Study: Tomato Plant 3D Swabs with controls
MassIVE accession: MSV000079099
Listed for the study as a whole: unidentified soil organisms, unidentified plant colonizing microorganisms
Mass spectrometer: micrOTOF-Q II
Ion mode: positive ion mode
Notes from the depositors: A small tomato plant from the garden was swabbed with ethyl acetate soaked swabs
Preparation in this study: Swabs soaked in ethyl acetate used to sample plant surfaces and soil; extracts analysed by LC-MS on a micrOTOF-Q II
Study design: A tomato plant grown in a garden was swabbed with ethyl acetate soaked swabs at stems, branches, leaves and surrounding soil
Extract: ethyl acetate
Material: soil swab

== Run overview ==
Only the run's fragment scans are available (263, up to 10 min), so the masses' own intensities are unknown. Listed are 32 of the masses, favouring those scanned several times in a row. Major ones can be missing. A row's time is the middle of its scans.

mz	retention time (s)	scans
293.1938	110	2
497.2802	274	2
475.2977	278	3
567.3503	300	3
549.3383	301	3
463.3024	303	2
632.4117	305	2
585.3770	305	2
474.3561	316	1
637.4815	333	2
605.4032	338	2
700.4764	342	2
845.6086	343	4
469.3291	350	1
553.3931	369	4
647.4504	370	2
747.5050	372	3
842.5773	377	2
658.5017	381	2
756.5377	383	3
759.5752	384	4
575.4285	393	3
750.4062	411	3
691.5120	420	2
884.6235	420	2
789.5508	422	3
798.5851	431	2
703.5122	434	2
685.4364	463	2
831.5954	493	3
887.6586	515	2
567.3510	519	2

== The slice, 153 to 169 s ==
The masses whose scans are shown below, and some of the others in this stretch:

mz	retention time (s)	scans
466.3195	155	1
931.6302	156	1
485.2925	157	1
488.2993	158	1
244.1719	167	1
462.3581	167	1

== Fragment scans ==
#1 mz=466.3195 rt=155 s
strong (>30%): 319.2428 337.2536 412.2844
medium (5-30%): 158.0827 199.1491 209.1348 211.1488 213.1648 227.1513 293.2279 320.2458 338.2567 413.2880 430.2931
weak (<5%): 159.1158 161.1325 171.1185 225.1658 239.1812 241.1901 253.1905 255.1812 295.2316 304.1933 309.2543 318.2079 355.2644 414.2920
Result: [M+H]+ of C26H43NO6; best candidate, uncertain: glycocholic acid, CC(CCC(=O)NCC(=O)O)C1CCC2C3C(O)CC4CC(O)CCC4(C)C3CC(O)C12C. (p = 0.57). Likely class: Steroids and steroid derivatives.
Chance of each structure for C26H43NO6 [M+H]+:
- 0.57 glycocholic acid, CC(CCC(=O)NCC(=O)O)C1CCC2C3C(O)CC4CC(O)CCC4(C)C3CC(O)C12C
- 0.06 CC(CCC(=O)NCC(=O)O)C1CCC2C3(O)CCC4CC(O)CCC4(C)C3CC(O)C12C
- 0.37 something else
Peaks:
- 158.0827 C7H12NO3+
- 159.1158 C12H15+
- 199.1491 C15H19+
- 209.1348 C16H17+
- 211.1488 C16H19+
- 213.1648 C16H21+
- 295.2316 C18H31O3+
- 319.2428 C24H31+
- 337.2536 C24H33O+
- 412.2844 C26H38NO3+
- 430.2931 C26H40NO4+

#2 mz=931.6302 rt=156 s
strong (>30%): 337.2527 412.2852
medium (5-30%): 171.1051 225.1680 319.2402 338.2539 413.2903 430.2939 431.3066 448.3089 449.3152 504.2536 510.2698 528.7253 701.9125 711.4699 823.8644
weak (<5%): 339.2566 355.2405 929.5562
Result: Comes out with scan 1, and the two masses fit one molecule, C26H43NO6, as [M+H]+ there and [2M+H]+ here. The ion is then C52H87N2O12+.
Peaks:
- 412.2852 C26H38NO3+
- 448.3089 C26H42NO5+
- 504.2536 C34H34NO3+
- 711.4699 C39H67O11+

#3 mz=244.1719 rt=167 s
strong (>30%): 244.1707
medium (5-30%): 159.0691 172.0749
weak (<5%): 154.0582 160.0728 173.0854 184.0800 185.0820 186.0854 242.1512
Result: C16H21NO, seen as [M+H]+; assigned to HHQ, CCCCCCCc1cc(=O)c2ccccc2[nH]1. (p = 0.99).
Chance of each structure for C16H21NO [M+H]+:
- 0.99 HHQ, CCCCCCCc1cc(=O)c2ccccc2[nH]1
- 0.01 something else
Peaks:
- 172.0749 C11H10NO+ (*CCc1cc(=O)c2ccccc2[nH]1)
- 244.1707 C16H22NO+ (precursor)

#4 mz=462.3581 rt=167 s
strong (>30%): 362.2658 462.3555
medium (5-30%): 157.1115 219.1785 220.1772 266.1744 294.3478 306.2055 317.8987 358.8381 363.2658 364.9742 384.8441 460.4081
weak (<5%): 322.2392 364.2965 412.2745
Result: Likely formula C28H47NO4 ([M+H]+, ion C28H48NO4+). (p = 0.90).
Chance of each structure for C28H47NO4 [M+H]+:
- 0.21 CC(C)(C)c1cc(CCC(=O)OCCN2C(C)(C)CC(O)CC2(C)C)cc(C(C)(C)C)c1O (in silico)
- 0.04 CC(C)(C)c1cc(CCC(=O)OC2CC(C)(C)N(CCO)C(C)(C)C2)cc(C(C)(C)C)c1O
- 0.04 CCCCc1cc(CCC(=O)OCCN2C(C)(C)CC(O)CC2(C)C)cc(CCCC)c1O
- 0.71 something else
Peaks:
- 266.1744 C15H24NO3+
- 306.2055 C18H28NO3+
- 322.2392 C19H32NO3+
- 363.2658 C26H35O+
- 462.3555 C28H48NO4+ (precursor)

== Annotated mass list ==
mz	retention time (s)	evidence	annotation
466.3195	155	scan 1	tentatively glycocholic acid, C26H43NO6 [M+H]+
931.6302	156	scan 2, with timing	probably [2M+H]+ of the molecule that gives 466.3195 (tentatively glycocholic acid)
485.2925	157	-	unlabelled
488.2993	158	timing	probably [M+Na]+ of the molecule that gives 466.3195 (tentatively glycocholic acid)
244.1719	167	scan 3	HHQ, C16H21NO [M+H]+
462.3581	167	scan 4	probably C28H47NO4 [M+H]+

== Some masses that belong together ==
- At 155 s, 3 masses probably come from one molecule, tentatively glycocholic acid (C26H43NO6): 466.3195 [M+H]+, 488.2993 [M+Na]+ and 931.6302 [2M+H]+.